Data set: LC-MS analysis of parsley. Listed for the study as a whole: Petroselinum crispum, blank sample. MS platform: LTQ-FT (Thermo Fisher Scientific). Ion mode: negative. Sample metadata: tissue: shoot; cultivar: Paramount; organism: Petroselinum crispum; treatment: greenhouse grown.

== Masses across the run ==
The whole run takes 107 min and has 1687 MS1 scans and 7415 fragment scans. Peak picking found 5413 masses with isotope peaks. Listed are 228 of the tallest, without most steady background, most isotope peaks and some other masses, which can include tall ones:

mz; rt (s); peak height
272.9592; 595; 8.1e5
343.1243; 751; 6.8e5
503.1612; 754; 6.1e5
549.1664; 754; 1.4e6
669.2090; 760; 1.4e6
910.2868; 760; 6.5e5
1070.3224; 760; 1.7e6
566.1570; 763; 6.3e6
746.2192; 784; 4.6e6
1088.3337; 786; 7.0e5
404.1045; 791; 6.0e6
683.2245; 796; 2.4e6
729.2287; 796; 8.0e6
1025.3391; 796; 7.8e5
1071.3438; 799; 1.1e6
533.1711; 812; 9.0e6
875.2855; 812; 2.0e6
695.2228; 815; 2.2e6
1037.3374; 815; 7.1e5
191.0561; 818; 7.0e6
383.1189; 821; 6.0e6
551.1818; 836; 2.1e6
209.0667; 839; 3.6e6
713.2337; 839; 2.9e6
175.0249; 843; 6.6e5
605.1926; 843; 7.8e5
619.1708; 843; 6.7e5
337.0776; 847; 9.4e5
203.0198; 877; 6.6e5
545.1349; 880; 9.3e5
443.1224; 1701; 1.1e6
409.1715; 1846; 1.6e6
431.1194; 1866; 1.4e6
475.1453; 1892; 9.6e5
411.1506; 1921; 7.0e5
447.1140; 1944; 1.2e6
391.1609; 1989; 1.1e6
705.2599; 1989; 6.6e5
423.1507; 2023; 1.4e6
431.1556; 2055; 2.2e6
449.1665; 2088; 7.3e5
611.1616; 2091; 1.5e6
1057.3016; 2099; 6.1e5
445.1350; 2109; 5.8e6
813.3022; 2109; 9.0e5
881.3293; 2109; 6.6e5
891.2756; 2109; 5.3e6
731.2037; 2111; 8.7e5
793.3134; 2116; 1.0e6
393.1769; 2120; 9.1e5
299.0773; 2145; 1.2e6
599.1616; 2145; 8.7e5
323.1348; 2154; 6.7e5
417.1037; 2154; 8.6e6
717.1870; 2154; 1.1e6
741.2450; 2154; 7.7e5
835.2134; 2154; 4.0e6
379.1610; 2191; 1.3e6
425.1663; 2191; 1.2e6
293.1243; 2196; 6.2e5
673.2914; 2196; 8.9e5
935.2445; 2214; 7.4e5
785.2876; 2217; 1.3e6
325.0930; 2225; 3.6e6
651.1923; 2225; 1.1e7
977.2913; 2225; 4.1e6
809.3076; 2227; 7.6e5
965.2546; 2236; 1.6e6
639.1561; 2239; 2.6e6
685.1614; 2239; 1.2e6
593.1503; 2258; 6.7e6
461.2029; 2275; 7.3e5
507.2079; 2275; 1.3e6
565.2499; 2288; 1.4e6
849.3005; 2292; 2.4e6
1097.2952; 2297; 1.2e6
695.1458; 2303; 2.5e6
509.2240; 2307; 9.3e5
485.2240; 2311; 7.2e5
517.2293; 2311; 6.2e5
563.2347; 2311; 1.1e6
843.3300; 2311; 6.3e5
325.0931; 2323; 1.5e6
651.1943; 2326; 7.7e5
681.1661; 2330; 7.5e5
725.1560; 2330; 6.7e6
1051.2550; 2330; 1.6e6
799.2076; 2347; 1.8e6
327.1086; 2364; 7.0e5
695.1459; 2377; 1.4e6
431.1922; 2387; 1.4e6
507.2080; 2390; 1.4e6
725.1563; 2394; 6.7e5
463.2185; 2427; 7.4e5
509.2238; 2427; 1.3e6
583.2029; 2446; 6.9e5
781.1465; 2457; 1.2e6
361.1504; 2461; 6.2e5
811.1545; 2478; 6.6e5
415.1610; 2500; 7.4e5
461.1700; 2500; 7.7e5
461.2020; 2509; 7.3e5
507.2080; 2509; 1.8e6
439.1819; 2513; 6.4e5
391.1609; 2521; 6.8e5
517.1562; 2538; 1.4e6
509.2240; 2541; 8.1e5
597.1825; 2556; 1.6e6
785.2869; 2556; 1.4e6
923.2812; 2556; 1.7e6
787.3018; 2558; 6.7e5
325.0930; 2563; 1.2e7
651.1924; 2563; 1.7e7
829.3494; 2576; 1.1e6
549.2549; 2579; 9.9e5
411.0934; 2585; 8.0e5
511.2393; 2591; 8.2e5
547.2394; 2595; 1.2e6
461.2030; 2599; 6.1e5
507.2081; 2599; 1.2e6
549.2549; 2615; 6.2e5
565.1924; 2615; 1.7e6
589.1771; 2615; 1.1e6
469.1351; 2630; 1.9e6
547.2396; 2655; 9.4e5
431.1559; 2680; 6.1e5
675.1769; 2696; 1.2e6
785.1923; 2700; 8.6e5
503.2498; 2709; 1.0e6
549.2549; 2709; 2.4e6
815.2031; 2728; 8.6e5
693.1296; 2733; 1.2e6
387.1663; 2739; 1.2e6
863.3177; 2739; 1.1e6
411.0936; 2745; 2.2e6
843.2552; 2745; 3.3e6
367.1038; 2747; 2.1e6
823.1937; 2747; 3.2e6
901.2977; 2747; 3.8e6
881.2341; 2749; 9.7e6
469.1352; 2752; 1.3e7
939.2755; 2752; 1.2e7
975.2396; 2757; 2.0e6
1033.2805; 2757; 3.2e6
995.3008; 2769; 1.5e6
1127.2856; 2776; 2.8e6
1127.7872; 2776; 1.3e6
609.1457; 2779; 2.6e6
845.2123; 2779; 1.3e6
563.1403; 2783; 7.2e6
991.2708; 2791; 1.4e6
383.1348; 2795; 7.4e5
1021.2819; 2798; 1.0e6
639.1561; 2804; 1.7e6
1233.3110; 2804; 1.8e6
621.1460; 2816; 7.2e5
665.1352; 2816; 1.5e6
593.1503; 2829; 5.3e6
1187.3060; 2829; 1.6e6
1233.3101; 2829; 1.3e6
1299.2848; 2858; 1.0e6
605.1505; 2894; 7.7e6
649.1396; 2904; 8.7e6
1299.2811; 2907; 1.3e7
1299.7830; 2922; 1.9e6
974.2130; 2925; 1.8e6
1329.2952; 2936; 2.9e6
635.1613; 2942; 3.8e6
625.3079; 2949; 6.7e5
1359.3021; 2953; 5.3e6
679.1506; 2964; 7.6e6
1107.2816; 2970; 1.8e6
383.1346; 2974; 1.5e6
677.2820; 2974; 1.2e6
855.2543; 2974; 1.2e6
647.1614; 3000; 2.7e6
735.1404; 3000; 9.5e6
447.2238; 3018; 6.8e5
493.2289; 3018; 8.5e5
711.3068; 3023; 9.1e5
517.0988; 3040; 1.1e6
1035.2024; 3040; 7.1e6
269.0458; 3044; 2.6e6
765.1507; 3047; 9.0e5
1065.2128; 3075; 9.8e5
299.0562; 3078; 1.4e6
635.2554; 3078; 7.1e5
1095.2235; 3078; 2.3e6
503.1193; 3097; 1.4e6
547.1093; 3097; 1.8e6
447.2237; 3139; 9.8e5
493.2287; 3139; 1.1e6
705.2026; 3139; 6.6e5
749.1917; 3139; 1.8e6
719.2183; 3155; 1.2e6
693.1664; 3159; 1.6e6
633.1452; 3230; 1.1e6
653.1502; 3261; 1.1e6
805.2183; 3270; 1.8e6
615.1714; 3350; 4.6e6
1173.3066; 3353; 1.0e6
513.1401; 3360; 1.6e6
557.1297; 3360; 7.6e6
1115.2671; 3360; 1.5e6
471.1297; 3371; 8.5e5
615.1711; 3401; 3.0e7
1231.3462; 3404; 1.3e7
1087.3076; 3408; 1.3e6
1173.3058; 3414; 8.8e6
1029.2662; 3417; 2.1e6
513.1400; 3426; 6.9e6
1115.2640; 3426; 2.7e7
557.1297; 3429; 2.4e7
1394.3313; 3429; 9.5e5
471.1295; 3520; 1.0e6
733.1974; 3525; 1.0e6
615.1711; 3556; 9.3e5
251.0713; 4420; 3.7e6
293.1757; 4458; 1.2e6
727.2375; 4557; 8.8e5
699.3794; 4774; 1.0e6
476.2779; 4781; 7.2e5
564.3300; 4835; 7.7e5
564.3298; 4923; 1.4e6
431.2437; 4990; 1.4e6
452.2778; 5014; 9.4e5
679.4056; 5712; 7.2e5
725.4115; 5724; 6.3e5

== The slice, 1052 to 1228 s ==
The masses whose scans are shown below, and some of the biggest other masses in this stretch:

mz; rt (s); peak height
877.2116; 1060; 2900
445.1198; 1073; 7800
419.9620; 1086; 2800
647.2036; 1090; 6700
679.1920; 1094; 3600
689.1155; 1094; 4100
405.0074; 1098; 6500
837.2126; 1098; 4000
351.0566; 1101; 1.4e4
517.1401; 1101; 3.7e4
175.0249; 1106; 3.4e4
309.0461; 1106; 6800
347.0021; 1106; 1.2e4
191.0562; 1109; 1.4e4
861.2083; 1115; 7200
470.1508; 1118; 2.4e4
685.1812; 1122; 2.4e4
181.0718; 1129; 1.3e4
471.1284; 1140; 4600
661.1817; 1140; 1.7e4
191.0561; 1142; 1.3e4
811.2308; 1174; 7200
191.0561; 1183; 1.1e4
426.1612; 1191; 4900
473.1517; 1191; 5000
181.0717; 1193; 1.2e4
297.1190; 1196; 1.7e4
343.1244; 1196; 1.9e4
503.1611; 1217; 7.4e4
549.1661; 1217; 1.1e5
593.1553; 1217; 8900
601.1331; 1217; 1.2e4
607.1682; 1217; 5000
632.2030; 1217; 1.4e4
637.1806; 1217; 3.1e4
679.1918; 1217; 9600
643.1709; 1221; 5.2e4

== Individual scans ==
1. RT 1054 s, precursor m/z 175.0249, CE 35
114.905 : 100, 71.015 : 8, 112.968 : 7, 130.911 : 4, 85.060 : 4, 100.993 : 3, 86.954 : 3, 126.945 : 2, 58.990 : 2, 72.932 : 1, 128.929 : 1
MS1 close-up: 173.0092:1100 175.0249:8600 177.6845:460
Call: Ion formula probably C6H7O6-. A better scan would help confirm this. Much of the strong signal is not assigned to this ion.

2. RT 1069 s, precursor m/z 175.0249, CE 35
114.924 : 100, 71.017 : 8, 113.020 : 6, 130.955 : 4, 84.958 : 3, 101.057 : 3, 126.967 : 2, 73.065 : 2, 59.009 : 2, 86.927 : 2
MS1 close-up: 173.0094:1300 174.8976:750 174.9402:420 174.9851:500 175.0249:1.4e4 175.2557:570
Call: Likely inorganic or metal-containing ion. A better scan would help confirm this. (p = 0.78)

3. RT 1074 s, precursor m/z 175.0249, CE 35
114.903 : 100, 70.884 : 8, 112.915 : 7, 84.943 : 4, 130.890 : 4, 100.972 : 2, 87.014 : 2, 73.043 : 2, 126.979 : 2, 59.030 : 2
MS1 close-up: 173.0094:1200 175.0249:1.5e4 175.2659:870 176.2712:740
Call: Likely inorganic or metal-containing ion. A better scan would help confirm this. (p = 0.78)

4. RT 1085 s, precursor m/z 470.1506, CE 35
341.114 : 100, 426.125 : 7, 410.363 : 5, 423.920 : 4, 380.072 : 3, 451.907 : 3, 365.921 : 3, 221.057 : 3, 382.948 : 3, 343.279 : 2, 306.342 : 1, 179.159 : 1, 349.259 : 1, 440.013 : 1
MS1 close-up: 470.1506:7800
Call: Formula: undetermined. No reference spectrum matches.

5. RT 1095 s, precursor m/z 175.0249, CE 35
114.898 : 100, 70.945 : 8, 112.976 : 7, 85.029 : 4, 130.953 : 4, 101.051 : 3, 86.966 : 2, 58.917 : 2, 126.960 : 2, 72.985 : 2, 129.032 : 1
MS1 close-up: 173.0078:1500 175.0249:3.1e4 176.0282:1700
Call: Ion formula probably C6H7O6-. Much of the strong signal is not assigned to this ion.

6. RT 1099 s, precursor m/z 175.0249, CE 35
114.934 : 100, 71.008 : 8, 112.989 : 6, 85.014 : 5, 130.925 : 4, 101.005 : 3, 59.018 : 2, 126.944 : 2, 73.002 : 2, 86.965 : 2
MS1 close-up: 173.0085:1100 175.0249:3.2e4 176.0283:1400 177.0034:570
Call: The ion is C6H7O6-. A better scan would help confirm this. Much of the strong signal is not assigned to this ion.

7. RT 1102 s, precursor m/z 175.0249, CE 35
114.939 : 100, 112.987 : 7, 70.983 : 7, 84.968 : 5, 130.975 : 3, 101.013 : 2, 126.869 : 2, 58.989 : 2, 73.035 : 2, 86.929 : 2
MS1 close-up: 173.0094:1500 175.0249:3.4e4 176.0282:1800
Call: Ion formula probably C6H7O6-. Much of the strong signal is not assigned to this ion.

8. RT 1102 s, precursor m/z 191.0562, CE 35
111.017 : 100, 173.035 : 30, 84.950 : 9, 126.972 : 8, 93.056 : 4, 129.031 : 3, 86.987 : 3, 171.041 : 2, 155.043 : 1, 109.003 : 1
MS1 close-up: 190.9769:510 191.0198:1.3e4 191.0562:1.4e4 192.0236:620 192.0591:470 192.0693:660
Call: Ion formula probably C7H11O6-. A better scan would help confirm this. Much of the strong signal is not assigned to this ion.

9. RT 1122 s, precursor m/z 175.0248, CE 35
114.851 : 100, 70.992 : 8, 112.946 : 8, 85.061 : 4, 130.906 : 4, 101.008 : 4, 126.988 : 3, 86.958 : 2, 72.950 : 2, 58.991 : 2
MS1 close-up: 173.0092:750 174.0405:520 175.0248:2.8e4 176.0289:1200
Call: Ion formula probably C6H7O6-. A better scan would help confirm this. Much of the strong signal is not assigned to this ion.

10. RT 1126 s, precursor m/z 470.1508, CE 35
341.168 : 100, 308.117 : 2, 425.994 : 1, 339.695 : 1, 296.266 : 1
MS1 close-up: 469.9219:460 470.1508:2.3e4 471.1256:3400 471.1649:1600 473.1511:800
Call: Formula candidates: C21H28NO9S-, score 0.09. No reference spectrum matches.

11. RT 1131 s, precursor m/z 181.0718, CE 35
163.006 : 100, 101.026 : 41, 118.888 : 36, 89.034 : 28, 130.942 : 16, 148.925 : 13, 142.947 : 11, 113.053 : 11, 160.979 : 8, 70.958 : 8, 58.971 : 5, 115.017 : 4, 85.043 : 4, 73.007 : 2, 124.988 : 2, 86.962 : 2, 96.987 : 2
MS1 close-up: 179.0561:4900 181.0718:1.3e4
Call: Ion formula probably C6H13O6-. Much of the strong signal is not assigned to this ion.

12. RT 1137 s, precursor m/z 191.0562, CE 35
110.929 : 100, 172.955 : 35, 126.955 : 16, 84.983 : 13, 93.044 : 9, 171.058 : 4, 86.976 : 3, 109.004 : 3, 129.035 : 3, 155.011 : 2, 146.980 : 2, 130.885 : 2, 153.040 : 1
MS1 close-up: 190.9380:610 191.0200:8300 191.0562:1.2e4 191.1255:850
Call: Ion formula probably C7H11O6-. A better scan would help confirm this. Much of the strong signal is not assigned to this ion.

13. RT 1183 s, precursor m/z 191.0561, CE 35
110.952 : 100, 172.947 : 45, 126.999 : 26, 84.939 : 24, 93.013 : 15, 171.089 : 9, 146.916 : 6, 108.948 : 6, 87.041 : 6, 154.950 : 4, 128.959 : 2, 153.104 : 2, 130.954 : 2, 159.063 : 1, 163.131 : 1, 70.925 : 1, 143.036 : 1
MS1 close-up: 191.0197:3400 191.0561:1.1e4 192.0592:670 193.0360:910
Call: Ion formula probably C7H11O6-. A better scan would help confirm this. Much of the strong signal is not assigned to this ion.

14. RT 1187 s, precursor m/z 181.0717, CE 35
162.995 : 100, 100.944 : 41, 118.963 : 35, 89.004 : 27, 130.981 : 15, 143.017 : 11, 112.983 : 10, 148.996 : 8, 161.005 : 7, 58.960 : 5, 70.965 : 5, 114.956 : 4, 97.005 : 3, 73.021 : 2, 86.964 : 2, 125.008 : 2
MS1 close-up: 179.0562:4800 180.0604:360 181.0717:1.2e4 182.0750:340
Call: Ion formula probably C6H13O6-. Much of the strong signal is not assigned to this ion.

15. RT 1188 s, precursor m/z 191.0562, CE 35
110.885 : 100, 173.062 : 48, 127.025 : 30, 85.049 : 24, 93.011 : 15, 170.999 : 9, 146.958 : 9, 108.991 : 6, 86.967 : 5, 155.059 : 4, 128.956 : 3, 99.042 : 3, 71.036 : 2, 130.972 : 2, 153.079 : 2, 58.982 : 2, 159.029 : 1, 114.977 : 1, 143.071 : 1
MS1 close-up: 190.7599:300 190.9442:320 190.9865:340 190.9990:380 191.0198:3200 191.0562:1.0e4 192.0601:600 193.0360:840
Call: Ion formula probably C7H11O6-. Much of the strong signal is not assigned to this ion.

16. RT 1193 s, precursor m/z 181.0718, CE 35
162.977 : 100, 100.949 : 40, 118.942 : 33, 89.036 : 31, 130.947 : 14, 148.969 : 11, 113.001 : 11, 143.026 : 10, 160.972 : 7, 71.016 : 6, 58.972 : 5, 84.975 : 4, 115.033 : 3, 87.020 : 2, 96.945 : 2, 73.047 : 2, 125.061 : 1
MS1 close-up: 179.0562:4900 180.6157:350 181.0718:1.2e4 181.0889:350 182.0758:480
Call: Ion formula probably C6H13O6-. Much of the strong signal is not assigned to this ion.

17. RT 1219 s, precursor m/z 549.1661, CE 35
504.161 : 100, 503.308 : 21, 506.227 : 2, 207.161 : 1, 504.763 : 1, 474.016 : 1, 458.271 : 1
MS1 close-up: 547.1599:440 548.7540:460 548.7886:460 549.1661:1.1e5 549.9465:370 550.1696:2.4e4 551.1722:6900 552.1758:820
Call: Ion formula probably C19H33O18-. A better scan would help confirm this. Much of the strong signal is not assigned to this ion.

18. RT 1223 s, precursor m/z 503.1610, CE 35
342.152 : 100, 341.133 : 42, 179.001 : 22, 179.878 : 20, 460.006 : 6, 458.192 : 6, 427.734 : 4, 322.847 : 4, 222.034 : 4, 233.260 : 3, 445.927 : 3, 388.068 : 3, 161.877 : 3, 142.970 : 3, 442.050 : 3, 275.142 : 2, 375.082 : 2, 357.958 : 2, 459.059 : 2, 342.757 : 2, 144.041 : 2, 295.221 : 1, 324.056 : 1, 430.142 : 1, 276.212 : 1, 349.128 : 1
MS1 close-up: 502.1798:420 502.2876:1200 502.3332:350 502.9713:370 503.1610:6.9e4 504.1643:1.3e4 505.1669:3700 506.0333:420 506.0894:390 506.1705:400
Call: Ion formula probably C18H31O16-. This ion alone may not settle the call. (p = 0.66)

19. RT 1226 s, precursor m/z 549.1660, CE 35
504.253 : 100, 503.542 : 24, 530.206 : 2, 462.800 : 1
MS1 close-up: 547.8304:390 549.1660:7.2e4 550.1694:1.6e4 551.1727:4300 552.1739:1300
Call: Ion formula probably C19H33O18-. A better scan would help confirm this. Much of the strong signal is not assigned to this ion.

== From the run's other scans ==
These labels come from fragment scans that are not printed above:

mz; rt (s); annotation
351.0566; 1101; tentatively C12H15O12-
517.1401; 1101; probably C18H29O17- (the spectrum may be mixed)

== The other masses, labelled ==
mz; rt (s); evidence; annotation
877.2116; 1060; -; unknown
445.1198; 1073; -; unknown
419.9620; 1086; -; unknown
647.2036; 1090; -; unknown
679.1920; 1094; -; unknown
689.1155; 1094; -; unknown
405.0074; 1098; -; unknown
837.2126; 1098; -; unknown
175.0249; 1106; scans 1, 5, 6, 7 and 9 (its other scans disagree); tentatively C6H7O6- (the spectrum may be mixed)
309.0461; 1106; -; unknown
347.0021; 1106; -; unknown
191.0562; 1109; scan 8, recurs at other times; tentatively C7H11O6- (the spectrum may be mixed) (perhaps background, or a peak's tail)
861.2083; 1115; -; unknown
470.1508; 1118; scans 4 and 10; unknown
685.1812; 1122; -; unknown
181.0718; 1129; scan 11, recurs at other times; tentatively C6H13O6- (the spectrum may be mixed) (perhaps background, or a peak's tail)
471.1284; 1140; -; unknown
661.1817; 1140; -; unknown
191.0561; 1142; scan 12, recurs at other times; tentatively C7H11O6- (the spectrum may be mixed) (perhaps background, or a peak's tail)
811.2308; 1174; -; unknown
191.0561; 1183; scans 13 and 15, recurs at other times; tentatively C7H11O6- (the spectrum may be mixed) (perhaps background, or a peak's tail)
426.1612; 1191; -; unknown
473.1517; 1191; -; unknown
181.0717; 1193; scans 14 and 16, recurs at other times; tentatively C6H13O6- (the spectrum may be mixed) (perhaps background, or a peak's tail)
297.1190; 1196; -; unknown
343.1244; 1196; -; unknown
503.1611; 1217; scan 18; tentatively C18H31O16-
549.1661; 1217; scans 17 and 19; tentatively C19H33O18- (the spectrum may be mixed)
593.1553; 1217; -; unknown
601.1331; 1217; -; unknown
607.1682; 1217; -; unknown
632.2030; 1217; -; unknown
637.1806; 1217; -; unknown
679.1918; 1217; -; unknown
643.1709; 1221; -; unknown